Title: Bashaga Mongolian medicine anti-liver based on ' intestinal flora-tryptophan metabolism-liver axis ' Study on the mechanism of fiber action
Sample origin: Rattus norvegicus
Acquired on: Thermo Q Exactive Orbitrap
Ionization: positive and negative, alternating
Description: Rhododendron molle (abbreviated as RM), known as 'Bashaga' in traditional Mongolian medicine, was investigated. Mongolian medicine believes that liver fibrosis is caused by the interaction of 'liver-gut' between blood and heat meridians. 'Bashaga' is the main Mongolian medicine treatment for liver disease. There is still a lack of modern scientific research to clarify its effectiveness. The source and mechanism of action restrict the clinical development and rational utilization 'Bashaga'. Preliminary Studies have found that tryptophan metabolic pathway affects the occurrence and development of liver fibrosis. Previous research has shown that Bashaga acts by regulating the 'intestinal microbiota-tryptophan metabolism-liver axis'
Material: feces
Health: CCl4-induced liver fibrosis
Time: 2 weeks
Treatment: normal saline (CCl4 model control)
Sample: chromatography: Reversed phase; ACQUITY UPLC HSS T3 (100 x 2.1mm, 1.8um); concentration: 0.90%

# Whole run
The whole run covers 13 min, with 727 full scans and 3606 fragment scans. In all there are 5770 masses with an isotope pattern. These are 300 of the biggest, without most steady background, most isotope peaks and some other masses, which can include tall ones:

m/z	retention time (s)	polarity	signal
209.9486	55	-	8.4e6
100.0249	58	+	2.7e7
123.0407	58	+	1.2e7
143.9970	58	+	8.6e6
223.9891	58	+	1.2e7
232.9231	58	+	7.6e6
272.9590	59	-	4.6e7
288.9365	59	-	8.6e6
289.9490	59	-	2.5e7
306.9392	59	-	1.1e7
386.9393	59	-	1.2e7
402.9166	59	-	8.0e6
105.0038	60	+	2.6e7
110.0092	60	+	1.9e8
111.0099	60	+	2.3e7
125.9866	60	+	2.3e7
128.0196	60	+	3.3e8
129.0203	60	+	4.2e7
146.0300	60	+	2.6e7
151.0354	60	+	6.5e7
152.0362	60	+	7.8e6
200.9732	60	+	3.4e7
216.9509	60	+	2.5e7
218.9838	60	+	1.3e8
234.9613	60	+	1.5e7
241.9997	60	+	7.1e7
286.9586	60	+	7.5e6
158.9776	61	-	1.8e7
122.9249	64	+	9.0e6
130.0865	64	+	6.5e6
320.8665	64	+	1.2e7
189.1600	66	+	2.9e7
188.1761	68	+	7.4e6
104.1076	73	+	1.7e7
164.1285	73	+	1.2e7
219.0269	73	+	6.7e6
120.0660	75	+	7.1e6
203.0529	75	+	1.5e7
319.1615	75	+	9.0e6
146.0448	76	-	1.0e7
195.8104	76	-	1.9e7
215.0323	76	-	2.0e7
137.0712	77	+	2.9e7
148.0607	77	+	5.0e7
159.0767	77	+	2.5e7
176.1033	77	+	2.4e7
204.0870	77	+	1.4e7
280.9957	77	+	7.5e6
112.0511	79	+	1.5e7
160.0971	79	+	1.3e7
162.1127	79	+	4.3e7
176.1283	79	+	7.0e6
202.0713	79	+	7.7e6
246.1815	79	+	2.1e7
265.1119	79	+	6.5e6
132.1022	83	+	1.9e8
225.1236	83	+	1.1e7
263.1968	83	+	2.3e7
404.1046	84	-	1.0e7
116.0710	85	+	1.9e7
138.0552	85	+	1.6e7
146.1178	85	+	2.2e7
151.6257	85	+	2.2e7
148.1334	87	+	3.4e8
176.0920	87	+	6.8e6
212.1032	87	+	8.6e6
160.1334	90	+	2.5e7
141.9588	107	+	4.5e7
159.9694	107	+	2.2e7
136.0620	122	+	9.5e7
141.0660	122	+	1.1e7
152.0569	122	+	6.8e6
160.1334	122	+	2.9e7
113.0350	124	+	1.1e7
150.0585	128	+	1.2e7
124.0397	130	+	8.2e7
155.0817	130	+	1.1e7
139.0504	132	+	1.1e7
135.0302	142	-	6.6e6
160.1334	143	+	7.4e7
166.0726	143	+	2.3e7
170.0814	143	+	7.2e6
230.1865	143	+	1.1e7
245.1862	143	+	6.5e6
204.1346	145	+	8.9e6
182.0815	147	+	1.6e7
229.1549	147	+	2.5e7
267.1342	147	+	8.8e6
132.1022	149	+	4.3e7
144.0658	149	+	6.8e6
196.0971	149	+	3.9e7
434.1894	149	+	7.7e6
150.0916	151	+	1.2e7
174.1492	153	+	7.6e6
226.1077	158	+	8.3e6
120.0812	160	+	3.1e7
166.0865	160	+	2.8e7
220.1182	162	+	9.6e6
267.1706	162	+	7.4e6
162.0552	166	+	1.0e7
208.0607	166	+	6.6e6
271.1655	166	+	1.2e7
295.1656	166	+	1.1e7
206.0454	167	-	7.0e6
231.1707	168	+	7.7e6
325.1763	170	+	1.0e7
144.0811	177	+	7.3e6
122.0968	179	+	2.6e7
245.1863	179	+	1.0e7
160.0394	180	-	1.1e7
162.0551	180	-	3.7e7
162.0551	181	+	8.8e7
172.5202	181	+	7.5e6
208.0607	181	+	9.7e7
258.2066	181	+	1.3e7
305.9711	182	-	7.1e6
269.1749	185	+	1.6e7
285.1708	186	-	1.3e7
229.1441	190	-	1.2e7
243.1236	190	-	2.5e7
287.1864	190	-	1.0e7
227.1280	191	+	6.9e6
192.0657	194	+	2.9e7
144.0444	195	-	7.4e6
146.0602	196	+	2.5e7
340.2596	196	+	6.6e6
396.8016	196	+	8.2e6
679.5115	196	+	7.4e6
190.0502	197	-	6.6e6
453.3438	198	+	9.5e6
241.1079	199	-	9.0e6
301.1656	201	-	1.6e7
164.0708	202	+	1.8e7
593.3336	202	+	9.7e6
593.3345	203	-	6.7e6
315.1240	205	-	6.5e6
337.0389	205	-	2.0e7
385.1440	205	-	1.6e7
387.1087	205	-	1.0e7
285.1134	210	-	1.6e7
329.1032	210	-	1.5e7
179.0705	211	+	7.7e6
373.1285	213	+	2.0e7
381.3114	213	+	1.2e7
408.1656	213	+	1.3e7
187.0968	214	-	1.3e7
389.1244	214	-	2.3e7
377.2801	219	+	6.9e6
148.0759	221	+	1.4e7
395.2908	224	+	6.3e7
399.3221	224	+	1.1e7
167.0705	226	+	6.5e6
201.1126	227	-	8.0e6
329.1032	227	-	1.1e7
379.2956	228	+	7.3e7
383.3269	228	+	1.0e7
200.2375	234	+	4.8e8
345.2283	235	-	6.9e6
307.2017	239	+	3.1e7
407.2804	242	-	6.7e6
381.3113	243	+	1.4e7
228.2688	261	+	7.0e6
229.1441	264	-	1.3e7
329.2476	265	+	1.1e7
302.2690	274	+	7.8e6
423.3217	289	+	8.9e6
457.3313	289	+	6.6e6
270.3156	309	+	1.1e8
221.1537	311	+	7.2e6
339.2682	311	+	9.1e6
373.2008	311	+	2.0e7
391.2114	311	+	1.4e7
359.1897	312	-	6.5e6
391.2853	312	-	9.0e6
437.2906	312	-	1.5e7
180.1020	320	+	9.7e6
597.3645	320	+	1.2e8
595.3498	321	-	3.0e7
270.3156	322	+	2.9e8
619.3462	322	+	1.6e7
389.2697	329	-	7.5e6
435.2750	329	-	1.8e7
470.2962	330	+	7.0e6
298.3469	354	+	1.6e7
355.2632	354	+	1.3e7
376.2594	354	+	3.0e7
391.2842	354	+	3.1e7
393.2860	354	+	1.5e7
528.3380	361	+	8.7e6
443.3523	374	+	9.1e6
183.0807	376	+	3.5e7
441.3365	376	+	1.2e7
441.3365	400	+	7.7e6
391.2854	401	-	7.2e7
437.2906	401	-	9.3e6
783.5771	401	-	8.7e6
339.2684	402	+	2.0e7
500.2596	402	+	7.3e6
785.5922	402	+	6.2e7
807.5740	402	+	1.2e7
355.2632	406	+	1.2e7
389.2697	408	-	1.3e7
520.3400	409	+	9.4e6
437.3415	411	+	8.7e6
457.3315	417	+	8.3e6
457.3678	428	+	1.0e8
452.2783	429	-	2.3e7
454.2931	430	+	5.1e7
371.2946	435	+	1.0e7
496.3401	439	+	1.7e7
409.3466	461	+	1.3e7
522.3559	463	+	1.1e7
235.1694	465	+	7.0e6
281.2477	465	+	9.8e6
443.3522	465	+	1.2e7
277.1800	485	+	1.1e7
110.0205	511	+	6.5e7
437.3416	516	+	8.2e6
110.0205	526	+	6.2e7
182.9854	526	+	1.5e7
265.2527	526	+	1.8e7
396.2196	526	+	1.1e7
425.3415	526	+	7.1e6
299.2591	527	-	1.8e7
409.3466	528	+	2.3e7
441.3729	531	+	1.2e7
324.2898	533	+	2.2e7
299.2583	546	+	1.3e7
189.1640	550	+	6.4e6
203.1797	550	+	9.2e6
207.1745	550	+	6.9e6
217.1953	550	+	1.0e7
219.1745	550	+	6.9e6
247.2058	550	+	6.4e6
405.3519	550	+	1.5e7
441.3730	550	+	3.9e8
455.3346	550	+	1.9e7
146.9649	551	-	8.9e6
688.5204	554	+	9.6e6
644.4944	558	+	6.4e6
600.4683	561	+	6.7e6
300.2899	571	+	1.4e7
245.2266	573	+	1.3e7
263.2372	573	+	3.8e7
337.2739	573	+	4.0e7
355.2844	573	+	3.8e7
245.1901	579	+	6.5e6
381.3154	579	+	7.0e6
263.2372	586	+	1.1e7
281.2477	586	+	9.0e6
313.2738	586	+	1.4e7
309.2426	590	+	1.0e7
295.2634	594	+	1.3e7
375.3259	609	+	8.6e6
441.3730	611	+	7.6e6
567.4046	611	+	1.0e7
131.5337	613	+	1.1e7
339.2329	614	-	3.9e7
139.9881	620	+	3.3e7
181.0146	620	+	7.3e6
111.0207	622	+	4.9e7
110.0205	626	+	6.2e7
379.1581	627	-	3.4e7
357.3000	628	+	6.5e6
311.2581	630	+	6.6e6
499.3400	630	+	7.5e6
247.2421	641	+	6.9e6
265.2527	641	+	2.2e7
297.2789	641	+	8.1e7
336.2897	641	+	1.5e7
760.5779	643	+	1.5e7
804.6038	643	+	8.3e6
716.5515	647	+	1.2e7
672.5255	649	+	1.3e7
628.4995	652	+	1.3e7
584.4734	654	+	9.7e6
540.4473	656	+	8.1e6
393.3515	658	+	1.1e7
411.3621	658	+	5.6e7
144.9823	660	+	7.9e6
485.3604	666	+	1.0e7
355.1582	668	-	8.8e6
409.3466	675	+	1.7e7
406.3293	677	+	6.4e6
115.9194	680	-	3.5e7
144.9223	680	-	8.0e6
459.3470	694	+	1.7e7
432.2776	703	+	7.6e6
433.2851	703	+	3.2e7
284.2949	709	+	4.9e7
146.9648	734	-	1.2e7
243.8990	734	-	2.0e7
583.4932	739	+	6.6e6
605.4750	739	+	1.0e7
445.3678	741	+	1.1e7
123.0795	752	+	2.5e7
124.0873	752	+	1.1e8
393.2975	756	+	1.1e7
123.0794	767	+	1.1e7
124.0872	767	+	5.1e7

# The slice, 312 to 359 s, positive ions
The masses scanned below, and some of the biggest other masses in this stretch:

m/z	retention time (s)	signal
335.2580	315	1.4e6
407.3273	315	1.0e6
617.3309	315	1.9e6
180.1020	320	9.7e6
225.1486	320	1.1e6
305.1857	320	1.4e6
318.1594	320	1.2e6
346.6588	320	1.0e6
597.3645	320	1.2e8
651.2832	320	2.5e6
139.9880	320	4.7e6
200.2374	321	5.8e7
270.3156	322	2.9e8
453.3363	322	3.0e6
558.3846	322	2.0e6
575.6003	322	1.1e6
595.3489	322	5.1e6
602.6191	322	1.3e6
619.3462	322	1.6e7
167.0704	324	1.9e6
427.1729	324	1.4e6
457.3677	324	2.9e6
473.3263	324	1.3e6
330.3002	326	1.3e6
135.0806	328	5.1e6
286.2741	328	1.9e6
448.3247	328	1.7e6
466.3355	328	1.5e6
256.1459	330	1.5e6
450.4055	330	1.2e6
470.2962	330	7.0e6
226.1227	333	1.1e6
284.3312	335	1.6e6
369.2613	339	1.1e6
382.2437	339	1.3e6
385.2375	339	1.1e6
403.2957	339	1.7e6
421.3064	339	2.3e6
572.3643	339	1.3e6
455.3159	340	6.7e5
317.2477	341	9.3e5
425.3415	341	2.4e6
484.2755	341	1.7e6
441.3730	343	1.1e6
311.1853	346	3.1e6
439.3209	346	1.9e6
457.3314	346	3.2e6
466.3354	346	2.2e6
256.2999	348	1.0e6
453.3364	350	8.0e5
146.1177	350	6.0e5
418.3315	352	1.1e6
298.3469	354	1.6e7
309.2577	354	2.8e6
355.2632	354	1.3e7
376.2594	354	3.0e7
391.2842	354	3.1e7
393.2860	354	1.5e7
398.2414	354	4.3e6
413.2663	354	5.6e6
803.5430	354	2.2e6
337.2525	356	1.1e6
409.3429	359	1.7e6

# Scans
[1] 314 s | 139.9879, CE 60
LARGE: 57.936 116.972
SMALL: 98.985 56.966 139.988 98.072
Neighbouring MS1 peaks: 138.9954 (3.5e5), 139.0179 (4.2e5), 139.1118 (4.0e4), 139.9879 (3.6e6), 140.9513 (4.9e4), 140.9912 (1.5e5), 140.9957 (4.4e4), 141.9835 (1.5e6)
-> Reads as inorganic or metal-containing ion.

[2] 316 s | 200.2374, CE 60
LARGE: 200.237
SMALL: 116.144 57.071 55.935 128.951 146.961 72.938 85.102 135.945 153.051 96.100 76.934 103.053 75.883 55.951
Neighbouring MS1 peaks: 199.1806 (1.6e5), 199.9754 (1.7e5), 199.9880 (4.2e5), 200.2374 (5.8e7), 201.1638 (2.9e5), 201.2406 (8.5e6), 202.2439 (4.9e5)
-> Composition C13H30N+; not identified further. Likely class: Organonitrogen compounds.
Annotated peaks:
- 200.237 C13H30N+ precursor
- 116.144 C7H18N+ (C6H12 lost)
- 85.102 C6H13+ (C7H17N lost)
- 57.071 C4H9+ (C9H21N lost)

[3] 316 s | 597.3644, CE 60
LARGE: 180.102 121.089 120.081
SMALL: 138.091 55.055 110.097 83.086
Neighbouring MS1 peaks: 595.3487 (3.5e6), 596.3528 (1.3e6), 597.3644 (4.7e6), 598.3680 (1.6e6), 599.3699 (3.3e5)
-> [M+H]+ of C33H48N4O6, probably Stercobilinogen, CCC1C(=O)NC(Cc2[nH]c(Cc3[nH]c(CC4NC(=O)C(C)C4CC)c(C)c3CCC(=O)O)c(CCC(=O)O)c2C)C1C. This ion alone may not settle the call.
Annotated peaks:
- 180.102 C10H14NO2+
- 138.091 C8H12NO+
- 121.089 C8H11N+•
- 120.081 C8H10N+
- 110.097 C7H12N+
- 83.086 C6H11+
- 55.055 C4H7+

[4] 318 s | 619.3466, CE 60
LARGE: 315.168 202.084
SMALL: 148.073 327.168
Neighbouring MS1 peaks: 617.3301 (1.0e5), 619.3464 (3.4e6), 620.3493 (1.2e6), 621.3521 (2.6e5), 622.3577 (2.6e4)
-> Appears at about the same time as scan 3, and together they fit one molecule, C33H48N4O6, as [M+H]+ there and [M+Na]+ here. [M+Na]+ of C33H48N4O6, probably Stercobilinogen, CCC1C(=O)NC(Cc2[nH]c(Cc3[nH]c(CC4NC(=O)C(C)C4CC)c(C)c3CCC(=O)O)c(CCC(=O)O)c2C)C1C.
Annotated peaks:
- 327.168 C14H23N4O5+
- 315.168 C13H23N4O5+
- 148.073 C7H11NNaO+
Ranked candidates for C33H48N4O6 [M+Na]+:
- Stercobilinogen, CCC1C(=O)NC(Cc2[nH]c(Cc3[nH]c(CC4NC(=O)C(C)C4CC)c(C)c3CCC(=O)O)c(CCC(=O)O)c2C)C1C: 0.77
- none of these: 0.23

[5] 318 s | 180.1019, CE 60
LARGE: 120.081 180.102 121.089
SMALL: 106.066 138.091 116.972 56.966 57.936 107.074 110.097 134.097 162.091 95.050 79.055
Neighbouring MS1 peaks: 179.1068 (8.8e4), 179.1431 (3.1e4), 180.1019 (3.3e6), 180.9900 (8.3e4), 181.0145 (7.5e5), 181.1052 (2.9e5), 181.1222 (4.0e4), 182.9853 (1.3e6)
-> Elutes with scan 3, whose fragments include this mass, so it may be a piece formed before the scan. From this scan alone: C10H14NO2+; most likely C10H13NO2 as [M+H]+. No structure assigned. Likely class: Pyridines and derivatives.
Annotated peaks:
- 180.102 C10H14NO2+ precursor
- 162.091 C10H12NO+ (H2O lost)
- 138.091 C8H12NO+ (C2H2O lost)
- 134.097 C9H12N+ (CH2O2 lost)
- 121.089 C8H11N+•
- 120.081 C8H10N+ (C2H4O2 lost)
- 110.097 C7H12N+ (C3H2O2 lost)
- 106.066 C7H8N+ (C3H6O2 lost)
- 95.050 C6H7O+ (C4H7NO lost)
- 79.055 C6H7+ (C4H7NO2 lost)

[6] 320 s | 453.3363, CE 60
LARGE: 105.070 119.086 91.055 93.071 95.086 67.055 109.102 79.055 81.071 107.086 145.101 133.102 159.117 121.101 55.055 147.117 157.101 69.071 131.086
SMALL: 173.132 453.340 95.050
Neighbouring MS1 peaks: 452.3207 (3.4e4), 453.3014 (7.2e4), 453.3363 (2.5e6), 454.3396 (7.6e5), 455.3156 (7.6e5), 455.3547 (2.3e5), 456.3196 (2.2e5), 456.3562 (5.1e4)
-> Composition C30H45O3+; not identified further.
Annotated peaks:
- 453.340 C30H45O3+ precursor
- 173.132 C13H17+
- 159.117 C12H15+
- 157.101 C12H13+
- 147.117 C11H15+
- 145.101 C11H13+
- 133.102 C10H13+
- 131.086 C10H11+
- 121.101 C9H13+
- 119.086 C9H11+
- 109.102 C8H13+
- 107.086 C8H11+
- 105.070 C8H9+
- 95.086 C7H11+
- 95.050 C6H7O+
- 93.071 C7H9+
- 91.055 C7H7+
- 81.071 C6H9+
- 79.055 C6H7+
- 69.071 C5H9+
- 67.055 C5H7+
- 55.055 C4H7+

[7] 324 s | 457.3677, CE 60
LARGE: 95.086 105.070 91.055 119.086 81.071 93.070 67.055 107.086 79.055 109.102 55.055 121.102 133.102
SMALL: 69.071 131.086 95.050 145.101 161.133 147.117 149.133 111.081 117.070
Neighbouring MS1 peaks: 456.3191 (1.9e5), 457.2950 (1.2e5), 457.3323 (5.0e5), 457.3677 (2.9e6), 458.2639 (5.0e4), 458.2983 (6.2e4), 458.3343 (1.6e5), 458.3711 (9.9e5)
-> C30H49O3+; most likely C30H48O3 as [M+H]+. No structure assigned.
Annotated peaks:
- 161.133 C12H17+
- 149.133 C11H17+
- 147.117 C11H15+
- 145.101 C11H13+
- 133.102 C10H13+
- 131.086 C10H11+
- 121.102 C9H13+
- 119.086 C9H11+
- 117.070 C9H9+
- 111.081 C7H11O+
- 109.102 C8H13+
- 107.086 C8H11+
- 105.070 C8H9+
- 95.086 C7H11+
- 95.050 C6H7O+
- 93.070 C7H9+
- 91.055 C7H7+
- 81.071 C6H9+
- 79.055 C6H7+
- 69.071 C5H9+
- 67.055 C5H7+
- 55.055 C4H7+

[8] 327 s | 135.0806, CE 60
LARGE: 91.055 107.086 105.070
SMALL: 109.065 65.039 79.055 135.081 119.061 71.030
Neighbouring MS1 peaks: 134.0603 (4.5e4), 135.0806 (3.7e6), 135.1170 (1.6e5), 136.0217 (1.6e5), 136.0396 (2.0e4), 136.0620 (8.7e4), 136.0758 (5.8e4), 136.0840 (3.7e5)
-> Composition C9H11O+; not identified further. Likely class: Benzene and substituted derivatives.
Annotated peaks:
- 135.081 C9H11O+ precursor
- 109.065 C7H9O+ (C2H2 lost)
- 107.086 C8H11+ (CO lost)
- 105.070 C8H9+ (CH2O lost)
- 91.055 C7H7+ (C2H4O lost)
- 79.055 C6H7+ (C3H4O lost)
- 65.039 C5H5+ (C4H6O lost)

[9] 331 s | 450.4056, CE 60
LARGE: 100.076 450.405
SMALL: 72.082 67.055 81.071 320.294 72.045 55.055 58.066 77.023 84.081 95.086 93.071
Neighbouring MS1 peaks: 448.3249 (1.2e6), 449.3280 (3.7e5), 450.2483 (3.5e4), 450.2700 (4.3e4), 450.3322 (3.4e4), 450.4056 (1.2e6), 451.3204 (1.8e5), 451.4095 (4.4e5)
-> C27H52N3O2+; most likely C27H51N3O2 as [M+H]+. No structure assigned.
Annotated peaks:
- 450.405 C27H52N3O2+ precursor
- 100.076 C5H10NO+
- 95.086 C7H11+
- 93.071 C7H9+
- 84.081 C5H10N+
- 81.071 C6H9+
- 72.082 C4H10N+
- 72.045 C3H6NO+
- 67.055 C5H7+
- 58.066 C3H8N+
- 55.055 C4H7+
Ranked candidates for C27H51N3O2 [M+H]+:
- CCCCCC=CCC=CCCCCCCCC(=O)NCCCCNCCCNC(C)=O (in silico): 0.17
- none of these: 0.83

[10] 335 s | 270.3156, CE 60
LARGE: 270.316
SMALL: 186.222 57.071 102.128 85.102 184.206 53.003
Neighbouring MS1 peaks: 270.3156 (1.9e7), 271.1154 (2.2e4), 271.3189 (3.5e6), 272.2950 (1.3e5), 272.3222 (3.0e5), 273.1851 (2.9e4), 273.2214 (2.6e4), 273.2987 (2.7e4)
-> Composition C18H40N+; not identified further. Likely class: Organonitrogen compounds.
Annotated peaks:
- 270.316 C18H40N+ precursor
- 186.222 C12H28N+ (C6H12 lost)
- 184.206 C12H26N+ (C6H14 lost)
- 102.128 C6H16N+ (C12H24 lost)
- 85.102 C6H13+ (C12H27N lost)
- 57.071 C4H9+

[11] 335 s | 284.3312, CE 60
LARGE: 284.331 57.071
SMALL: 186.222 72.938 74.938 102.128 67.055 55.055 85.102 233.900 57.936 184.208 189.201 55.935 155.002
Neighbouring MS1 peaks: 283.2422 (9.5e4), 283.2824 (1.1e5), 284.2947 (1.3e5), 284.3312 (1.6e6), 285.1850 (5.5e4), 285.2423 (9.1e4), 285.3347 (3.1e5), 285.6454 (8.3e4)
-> Composition C19H42N+; not identified further.
Annotated peaks:
- 284.331 C19H42N+ precursor
- 186.222 C12H28N+ (C7H14 lost)
- 184.208 C12H26N+ (C7H16 lost)
- 102.128 C6H16N+ (C13H26 lost)
- 85.102 C6H13+ (C13H29N lost)
- 57.071 C4H9+
- 55.055 C4H7+

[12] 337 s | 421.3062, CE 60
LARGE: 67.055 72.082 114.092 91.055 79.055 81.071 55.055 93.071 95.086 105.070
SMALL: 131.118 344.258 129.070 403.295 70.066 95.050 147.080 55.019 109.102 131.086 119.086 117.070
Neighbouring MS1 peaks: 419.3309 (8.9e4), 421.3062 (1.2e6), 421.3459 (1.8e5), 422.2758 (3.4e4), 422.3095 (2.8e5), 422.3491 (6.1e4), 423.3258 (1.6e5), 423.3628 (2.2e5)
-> C24H41N2O4+; most likely C24H40N2O4 as [M+H]+. No structure assigned.
Annotated peaks:
- 147.080 C10H11O+
- 131.118 C6H15N2O+
- 131.086 C10H11+
- 129.070 C10H9+
- 119.086 C9H11+
- 117.070 C9H9+
- 114.092 C6H12NO+
- 109.102 C8H13+
- 105.070 C8H9+
- 95.086 C7H11+
- 95.050 C6H7O+
- 93.071 C7H9+
- 91.055 C7H7+
- 81.071 C6H9+
- 79.055 C6H7+
- 72.082 C4H10N+
- 70.066 C4H8N+
- 67.055 C5H7+
- 55.055 C4H7+
- 55.019 C3H3O+

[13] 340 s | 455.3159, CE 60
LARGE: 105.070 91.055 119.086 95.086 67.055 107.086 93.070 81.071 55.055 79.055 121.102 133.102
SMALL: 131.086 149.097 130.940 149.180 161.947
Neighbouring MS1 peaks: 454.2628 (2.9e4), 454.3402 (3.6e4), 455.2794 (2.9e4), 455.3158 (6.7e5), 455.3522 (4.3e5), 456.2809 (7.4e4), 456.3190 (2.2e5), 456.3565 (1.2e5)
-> Composition C29H43O4+; not identified further.
Annotated peaks:
- 149.097 C10H13O+
- 133.102 C10H13+
- 131.086 C10H11+
- 121.102 C9H13+
- 119.086 C9H11+
- 107.086 C8H11+
- 105.070 C8H9+
- 95.086 C7H11+
- 93.070 C7H9+
- 91.055 C7H7+
- 81.071 C6H9+
- 79.055 C6H7+
- 67.055 C5H7+
- 55.055 C4H7+

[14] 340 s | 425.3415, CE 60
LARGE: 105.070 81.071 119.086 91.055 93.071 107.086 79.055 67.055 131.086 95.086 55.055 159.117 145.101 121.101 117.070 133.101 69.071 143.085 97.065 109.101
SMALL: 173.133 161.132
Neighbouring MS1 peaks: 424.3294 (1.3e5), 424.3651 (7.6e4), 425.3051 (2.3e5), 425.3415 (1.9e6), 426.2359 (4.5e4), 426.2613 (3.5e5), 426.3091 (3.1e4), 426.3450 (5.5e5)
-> Composition C29H45O2+; not identified further.
Annotated peaks:
- 173.133 C13H17+
- 159.117 C12H15+
- 143.085 C11H11+
- 133.101 C10H13+
- 131.086 C10H11+
- 121.101 C9H13+
- 119.086 C9H11+
- 117.070 C9H9+
- 109.101 C8H13+
- 107.086 C8H11+
- 105.070 C8H9+
- 97.065 C6H9O+
- 95.086 C7H11+
- 93.071 C7H9+
- 91.055 C7H7+
- 81.071 C6H9+
- 79.055 C6H7+
- 69.071 C5H9+
- 67.055 C5H7+
- 55.055 C4H7+

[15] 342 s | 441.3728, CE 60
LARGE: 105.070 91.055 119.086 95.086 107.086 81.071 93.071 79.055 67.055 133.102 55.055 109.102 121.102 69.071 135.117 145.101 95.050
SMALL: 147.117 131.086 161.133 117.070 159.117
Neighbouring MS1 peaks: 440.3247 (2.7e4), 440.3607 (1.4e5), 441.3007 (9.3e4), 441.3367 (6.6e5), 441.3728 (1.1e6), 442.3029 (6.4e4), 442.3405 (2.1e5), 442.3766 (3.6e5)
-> C30H49O2+; most likely C30H48O2 as [M+H]+. No structure assigned. Likely class: Prenol lipids.
Annotated peaks:
- 161.133 C12H17+
- 159.117 C12H15+
- 147.117 C11H15+
- 145.101 C11H13+
- 135.117 C10H15+
- 133.102 C10H13+
- 131.086 C10H11+
- 121.102 C9H13+
- 119.086 C9H11+
- 117.070 C9H9+
- 109.102 C8H13+
- 107.086 C8H11+
- 105.070 C8H9+
- 95.086 C7H11+
- 95.050 C6H7O+
- 93.071 C7H9+
- 91.055 C7H7+
- 81.071 C6H9+
- 79.055 C6H7+
- 69.071 C5H9+
- 67.055 C5H7+
- 55.055 C4H7+
Ranked candidates for C30H48O2 [M+H]+:
- Soyaspongenol C, CC1(C)C=CC2(C)CCC3(C)C(=CCC4C5(C)CCC(O)C(C)(CO)C5CCC43C)C2C1: 0.08
- betulone, C=C(C)C1CCC2(CO)CCC3(C)C(CCC4C5(C)CCC(=O)C(C)(C)C5CCC43C)C12: 0.08
- allobetulone, CC1(C)CCC23CCC4(C)C(CCC5C6(C)CCC(=O)C(C)(C)C6CCC54C)C2C1OC3: 0.06
- none of these: 0.78

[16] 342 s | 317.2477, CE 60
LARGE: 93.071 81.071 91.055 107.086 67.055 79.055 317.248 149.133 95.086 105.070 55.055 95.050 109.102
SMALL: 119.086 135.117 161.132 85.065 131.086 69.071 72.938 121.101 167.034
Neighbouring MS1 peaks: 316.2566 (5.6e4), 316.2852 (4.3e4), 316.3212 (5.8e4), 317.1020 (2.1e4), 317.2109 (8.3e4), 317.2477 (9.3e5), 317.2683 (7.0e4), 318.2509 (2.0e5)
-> Composition C21H33O2+; not identified further.
Annotated peaks:
- 317.248 C21H33O2+ precursor
- 161.132 C12H17+ (C9H16O2 lost)
- 149.133 C11H17+ (C10H16O2 lost)
- 135.117 C10H15+ (C11H18O2 lost)
- 131.086 C10H11+ (C11H22O2 lost)
- 121.101 C9H13+ (C12H20O2 lost)
- 119.086 C9H11+ (C12H22O2 lost)
- 109.102 C8H13+
- 107.086 C8H11+
- 105.070 C8H9+
- 95.086 C7H11+
- 95.050 C6H7O+
- 93.071 C7H9+
- 91.055 C7H7+
- 85.065 C5H9O+
- 81.071 C6H9+
- 79.055 C6H7+
- 69.071 C5H9+
- 67.055 C5H7+
- 55.055 C4H7+

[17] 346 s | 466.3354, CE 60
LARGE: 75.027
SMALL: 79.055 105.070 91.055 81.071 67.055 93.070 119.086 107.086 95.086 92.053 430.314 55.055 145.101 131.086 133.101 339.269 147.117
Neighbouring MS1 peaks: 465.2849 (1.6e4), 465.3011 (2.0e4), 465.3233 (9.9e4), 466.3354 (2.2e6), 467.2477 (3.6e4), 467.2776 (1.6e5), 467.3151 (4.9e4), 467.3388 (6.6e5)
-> Composition C27H48NO3S+; not identified further. Likely class: Steroids and steroid derivatives.
Annotated peaks:
- 339.269 C24H35O+
- 147.117 C11H15+
- 145.101 C11H13+
- 133.101 C10H13+
- 131.086 C10H11+
- 119.086 C9H11+
- 107.086 C8H11+
- 105.070 C8H9+
- 95.086 C7H11+
- 93.070 C7H9+
- 92.053 C3H10NS+
- 91.055 C7H7+
- 81.071 C6H9+
- 79.055 C6H7+
- 75.027 C3H7S+
- 67.055 C5H7+
- 55.055 C4H7+

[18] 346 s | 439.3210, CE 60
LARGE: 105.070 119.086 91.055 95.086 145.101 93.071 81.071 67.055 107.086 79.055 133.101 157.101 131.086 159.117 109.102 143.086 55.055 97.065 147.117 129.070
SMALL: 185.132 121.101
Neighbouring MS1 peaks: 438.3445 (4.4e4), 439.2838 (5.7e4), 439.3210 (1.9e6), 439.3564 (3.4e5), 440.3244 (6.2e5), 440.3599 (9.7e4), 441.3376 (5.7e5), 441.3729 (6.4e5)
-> Composition C29H43O3+; not identified further.
Annotated peaks:
- 159.117 C12H15+
- 147.117 C11H15+
- 145.101 C11H13+
- 143.086 C11H11+
- 133.101 C10H13+
- 131.086 C10H11+
- 129.070 C10H9+
- 121.101 C9H13+
- 119.086 C9H11+
- 109.102 C8H13+
- 107.086 C8H11+
- 105.070 C8H9+
- 97.065 C6H9O+
- 95.086 C7H11+
- 93.071 C7H9+
- 91.055 C7H7+
- 81.071 C6H9+
- 79.055 C6H7+
- 67.055 C5H7+
- 55.055 C4H7+

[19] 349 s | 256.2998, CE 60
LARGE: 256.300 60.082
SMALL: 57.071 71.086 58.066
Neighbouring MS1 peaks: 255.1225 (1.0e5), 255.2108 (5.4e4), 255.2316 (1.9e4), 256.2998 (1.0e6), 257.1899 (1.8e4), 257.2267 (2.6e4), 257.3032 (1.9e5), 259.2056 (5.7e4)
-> Trimethyltetradecylammonium, CCCCCCCCCCCCCC[N+](C)(C)C or a close isomer (C17H38N, [M]+). Likely class: Organonitrogen compounds.
Annotated peaks:
- 256.300 C17H38N+ precursor
- 71.086 C5H11+ (C12H27N lost)
- 60.082 C3H10N+ (C14H28 lost)
- 58.066 C3H8N+ (C14H30 lost)
- 57.071 C4H9+ (C13H29N lost)

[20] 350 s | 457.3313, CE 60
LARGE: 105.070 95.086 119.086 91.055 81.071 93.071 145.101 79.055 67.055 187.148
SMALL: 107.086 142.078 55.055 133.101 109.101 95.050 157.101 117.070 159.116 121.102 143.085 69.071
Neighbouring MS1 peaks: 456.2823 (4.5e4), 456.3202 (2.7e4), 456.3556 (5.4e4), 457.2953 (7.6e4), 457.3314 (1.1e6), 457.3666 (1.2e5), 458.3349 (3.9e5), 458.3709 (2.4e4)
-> C29H45O4+; most likely C29H44O4 as [M+H]+. No structure assigned.
Annotated peaks:
- 157.101 C12H13+
- 145.101 C11H13+
- 143.085 C11H11+
- 142.078 C11H10+•
- 133.101 C10H13+
- 121.102 C9H13+
- 119.086 C9H11+
- 117.070 C9H9+
- 109.101 C8H13+
- 107.086 C8H11+
- 105.070 C8H9+
- 95.086 C7H11+
- 95.050 C6H7O+
- 93.071 C7H9+
- 91.055 C7H7+
- 81.071 C6H9+
- 79.055 C6H7+
- 69.071 C5H9+
- 67.055 C5H7+
- 55.055 C4H7+
Ranked candidates for C29H44O4 [M+H]+:
- 30-Norhederagenin, C=C1CCC2(C(=O)O)CCC3(C)C(=CCC4C5(C)CCC(O)C(C)(CO)C5CCC43C)C2C1: 0.09
- CC1=C2C3=CCC4C5(C)CC(O)C(O)C(C)C5CCC4(C)C3(C)CCC2(C(=O)O)CCC1C: 0.04
- none of these: 0.87

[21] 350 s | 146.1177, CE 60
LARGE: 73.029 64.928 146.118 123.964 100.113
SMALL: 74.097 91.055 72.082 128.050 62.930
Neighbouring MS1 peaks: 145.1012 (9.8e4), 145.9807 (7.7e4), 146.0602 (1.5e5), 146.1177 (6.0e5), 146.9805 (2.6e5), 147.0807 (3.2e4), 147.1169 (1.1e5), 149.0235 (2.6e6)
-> Composition C7H16NO2+; not identified further.
Annotated peaks:
- 146.118 C7H16NO2+ precursor
- 100.113 C6H14N+ (CH2O2 lost)
- 74.097 C4H12N+ (C3H4O2 lost)
- 73.029 C3H5O2+ (C4H11N lost)
- 72.082 C4H10N+ (C3H6O2 lost)

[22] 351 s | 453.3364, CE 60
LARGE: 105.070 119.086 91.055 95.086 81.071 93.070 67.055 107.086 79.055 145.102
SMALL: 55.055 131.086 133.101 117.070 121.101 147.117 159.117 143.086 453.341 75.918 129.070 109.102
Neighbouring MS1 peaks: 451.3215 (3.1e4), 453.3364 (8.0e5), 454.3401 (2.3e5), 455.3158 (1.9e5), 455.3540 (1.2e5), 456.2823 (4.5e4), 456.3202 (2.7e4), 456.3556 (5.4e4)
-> Composition C30H45O3+; not identified further.
Annotated peaks:
- 453.341 C30H45O3+ precursor
- 159.117 C12H15+
- 147.117 C11H15+
- 145.102 C11H13+
- 143.086 C11H11+
- 133.101 C10H13+
- 131.086 C10H11+
- 129.070 C10H9+
- 121.101 C9H13+
- 119.086 C9H11+
- 117.070 C9H9+
- 109.102 C8H13+
- 107.086 C8H11+
- 105.070 C8H9+
- 95.086 C7H11+
- 93.070 C7H9+
- 91.055 C7H7+
- 81.071 C6H9+
- 79.055 C6H7+
- 67.055 C5H7+
- 55.055 C4H7+

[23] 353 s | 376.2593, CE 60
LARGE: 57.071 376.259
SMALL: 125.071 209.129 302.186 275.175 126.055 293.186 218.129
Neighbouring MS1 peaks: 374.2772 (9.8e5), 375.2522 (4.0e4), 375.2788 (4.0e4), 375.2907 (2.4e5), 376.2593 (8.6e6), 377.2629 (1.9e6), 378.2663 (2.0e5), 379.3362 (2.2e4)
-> [M+H]+ of C21H33N3O3, probably CC(C)(C)C(=O)Nc1cc(NC(=O)C(C)(C)C)cc(NC(=O)C(C)(C)C)c1. Likely class: Benzene and substituted derivatives.
Annotated peaks:
- 376.259 C21H34N3O3+ precursor
- 218.129 C12H16N3O+ (C9H18O2 lost)
- 209.129 C11H17N2O2+ (C10H17NO lost)
- 126.055 C6H8NO2+
- 125.071 C6H9N2O+
- 57.071 C4H9+
Ranked candidates for C21H33N3O3 [M+H]+:
- CC(C)(C)C(=O)Nc1cc(NC(=O)C(C)(C)C)cc(NC(=O)C(C)(C)C)c1: 0.74
- none of these: 0.26

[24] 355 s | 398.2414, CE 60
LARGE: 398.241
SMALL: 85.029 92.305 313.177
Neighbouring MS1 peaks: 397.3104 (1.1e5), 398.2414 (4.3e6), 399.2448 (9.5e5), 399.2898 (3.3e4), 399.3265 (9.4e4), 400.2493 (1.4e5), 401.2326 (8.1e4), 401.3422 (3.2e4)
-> Appears at about the same time as scan 23, and together they fit one molecule, C21H33N3O3, as [M+H]+ there and [M+Na]+ here. [M+Na]+ of C21H33N3O3, probably CC(C)(C)C(=O)Nc1cc(NC(=O)C(C)(C)C)cc(NC(=O)C(C)(C)C)c1. Likely class: Benzene and substituted derivatives. This ion alone may not settle the call.
Annotated peaks:
- 398.241 C21H33N3NaO3+ precursor
- 313.177 C16H24N3NaO2+•
- 85.029 C4H5O2+

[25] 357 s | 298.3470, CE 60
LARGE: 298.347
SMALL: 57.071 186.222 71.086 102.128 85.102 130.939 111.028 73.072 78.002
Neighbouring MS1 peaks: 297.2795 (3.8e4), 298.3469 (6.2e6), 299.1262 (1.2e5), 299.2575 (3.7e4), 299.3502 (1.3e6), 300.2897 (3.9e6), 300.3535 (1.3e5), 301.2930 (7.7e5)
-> Composition C20H44N+; not identified further. Likely class: Organonitrogen compounds.
Annotated peaks:
- 298.347 C20H44N+ precursor
- 186.222 C12H28N+ (C8H16 lost)
- 102.128 C6H16N+ (C14H28 lost)
- 85.102 C6H13+
- 71.086 C5H11+
- 57.071 C4H9+

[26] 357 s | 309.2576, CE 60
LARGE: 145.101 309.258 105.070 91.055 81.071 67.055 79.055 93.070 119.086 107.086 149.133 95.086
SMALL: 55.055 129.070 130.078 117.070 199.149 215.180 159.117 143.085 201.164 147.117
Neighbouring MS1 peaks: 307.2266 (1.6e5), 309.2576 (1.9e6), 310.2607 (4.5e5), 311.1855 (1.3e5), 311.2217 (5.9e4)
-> Composition C23H33+; not identified further. This ion alone may not settle the call.
Annotated peaks:
- 309.258 C23H33+ precursor
- 215.180 C16H23+ (C7H10 lost)
- 199.149 C15H19+ (C8H14 lost)
- 159.117 C12H15+ (C11H18 lost)
- 149.133 C11H17+ (C12H16 lost)
- 147.117 C11H15+ (C12H18 lost)
- 145.101 C11H13+ (C12H20 lost)
- 143.085 C11H11+ (C12H22 lost)
- 130.078 C10H10+•
- 129.070 C10H9+ (C13H24 lost)
- 119.086 C9H11+ (C14H22 lost)
- 117.070 C9H9+ (C14H24 lost)
- 107.086 C8H11+
- 105.070 C8H9+
- 95.086 C7H11+
- 93.070 C7H9+
- 91.055 C7H7+
- 81.071 C6H9+
- 79.055 C6H7+
- 67.055 C5H7+
- 55.055 C4H7+

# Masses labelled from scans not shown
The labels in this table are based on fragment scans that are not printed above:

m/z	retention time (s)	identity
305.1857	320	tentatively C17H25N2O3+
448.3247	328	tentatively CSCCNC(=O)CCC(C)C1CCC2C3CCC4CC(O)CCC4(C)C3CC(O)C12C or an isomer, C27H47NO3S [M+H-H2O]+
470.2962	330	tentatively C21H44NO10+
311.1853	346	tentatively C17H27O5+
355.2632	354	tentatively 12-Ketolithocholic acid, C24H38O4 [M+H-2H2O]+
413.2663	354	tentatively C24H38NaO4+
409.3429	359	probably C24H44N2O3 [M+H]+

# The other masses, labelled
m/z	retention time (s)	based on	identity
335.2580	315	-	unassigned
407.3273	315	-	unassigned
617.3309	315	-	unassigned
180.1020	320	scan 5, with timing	C10H14NO2+, probably an in-source fragment of the molecule that gives 597.3645 (likely Stercobilinogen)
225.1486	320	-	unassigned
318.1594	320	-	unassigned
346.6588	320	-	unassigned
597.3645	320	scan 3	likely Stercobilinogen, C33H48N4O6 [M+H]+
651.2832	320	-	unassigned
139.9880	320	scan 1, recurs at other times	probably an inorganic or metal-containing ion (perhaps background, or a peak's tail)
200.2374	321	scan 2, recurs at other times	C13H30N+ (perhaps background, or a peak's tail)
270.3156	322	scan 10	C18H40N+
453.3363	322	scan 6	C30H45O3+
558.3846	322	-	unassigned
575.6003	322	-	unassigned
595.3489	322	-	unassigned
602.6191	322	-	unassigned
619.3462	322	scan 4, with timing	probably [M+Na]+ of the molecule that gives 597.3645 (likely Stercobilinogen)
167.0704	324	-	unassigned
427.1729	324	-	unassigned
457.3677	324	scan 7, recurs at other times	probably C30H48O3 [M+H]+ (perhaps background, or a peak's tail)
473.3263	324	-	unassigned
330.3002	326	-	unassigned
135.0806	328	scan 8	C9H11O+
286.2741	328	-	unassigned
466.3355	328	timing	probably [M+H]+ of the molecule that gives 448.3247 (C27H47NO3S)
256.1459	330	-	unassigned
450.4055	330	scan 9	probably C27H51N3O2 [M+H]+
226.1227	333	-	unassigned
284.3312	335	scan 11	C19H42N+
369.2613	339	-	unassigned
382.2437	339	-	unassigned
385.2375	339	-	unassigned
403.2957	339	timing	probably [M+H-H2O]+ of the molecule that gives 421.3064 (C24H40N2O4)
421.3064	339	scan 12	probably C24H40N2O4 [M+H]+
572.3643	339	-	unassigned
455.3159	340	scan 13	C29H43O4+
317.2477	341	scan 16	C21H33O2+
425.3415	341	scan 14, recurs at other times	C29H45O2+ (perhaps background, or a peak's tail)
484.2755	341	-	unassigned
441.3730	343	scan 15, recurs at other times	probably C30H48O2 [M+H]+ (perhaps background, or a peak's tail)
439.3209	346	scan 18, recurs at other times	C29H43O3+ (perhaps background, or a peak's tail)
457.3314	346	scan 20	probably C29H44O4 [M+H]+
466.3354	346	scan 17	C27H48NO3S+
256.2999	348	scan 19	Trimethyltetradecylammonium or an isomer, C17H38N [M]+, usually a lab contaminant
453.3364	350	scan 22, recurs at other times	C30H45O3+ (perhaps background, or a peak's tail)
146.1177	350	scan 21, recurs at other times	C7H16NO2+ (perhaps background, or a peak's tail)
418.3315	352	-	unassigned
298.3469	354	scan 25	C20H44N+
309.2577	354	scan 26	probably C23H33+
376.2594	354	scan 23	likely CC(C)(C)C(=O)Nc1cc(NC(=O)C(C)(C)C)cc(NC(=O)C(C)(C)C)c1, C21H33N3O3 [M+H]+, usually a lab contaminant
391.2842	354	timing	probably [M+H]+ of the molecule that gives 355.2632 (tentatively 12-Ketolithocholic acid)
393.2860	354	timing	probably [M+NH4]+ of the molecule that gives 376.2594 (C21H33N3O3), usually a lab contaminant
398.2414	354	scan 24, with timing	probably [M+Na]+ of the molecule that gives 376.2594 (C21H33N3O3), usually a lab contaminant
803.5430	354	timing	probably [2M+Na]+ of the molecule that gives 355.2632 (tentatively 12-Ketolithocholic acid)
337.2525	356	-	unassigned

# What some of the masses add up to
- At 320 s, 3 masses probably come from one molecule, likely Stercobilinogen (C33H48N4O6): 597.3645 [M+H]+, 619.3462 [M+Na]+ and 180.1020 fragment.
- At 328 s, 2 masses probably come from one molecule, tentatively CSCCNC(=O)CCC(C)C1CCC2C3CCC4CC(O)CCC4(C)C3CC(O)C12C or an isomer (C27H47NO3S): 448.3247 [M+H-H2O]+ and 466.3355 [M+H]+.
- At 339 s, 2 masses probably come from one molecule, C24H40N2O4: 421.3064 [M+H]+ and 403.2957 [M+H-H2O]+.
- At 354 s, 3 masses probably come from one molecule, likely CC(C)(C)C(=O)Nc1cc(NC(=O)C(C)(C)C)cc(NC(=O)C(C)(C)C)c1 (C21H33N3O3), usually a lab contaminant: 376.2594 [M+H]+, 398.2414 [M+Na]+ and 393.2860 [M+NH4]+.
- At 354 s, 3 masses probably come from one molecule, tentatively 12-Ketolithocholic acid (C24H38O4): 355.2632 [M+H-2H2O]+, 391.2842 [M+H]+ and 803.5430 [2M+Na]+.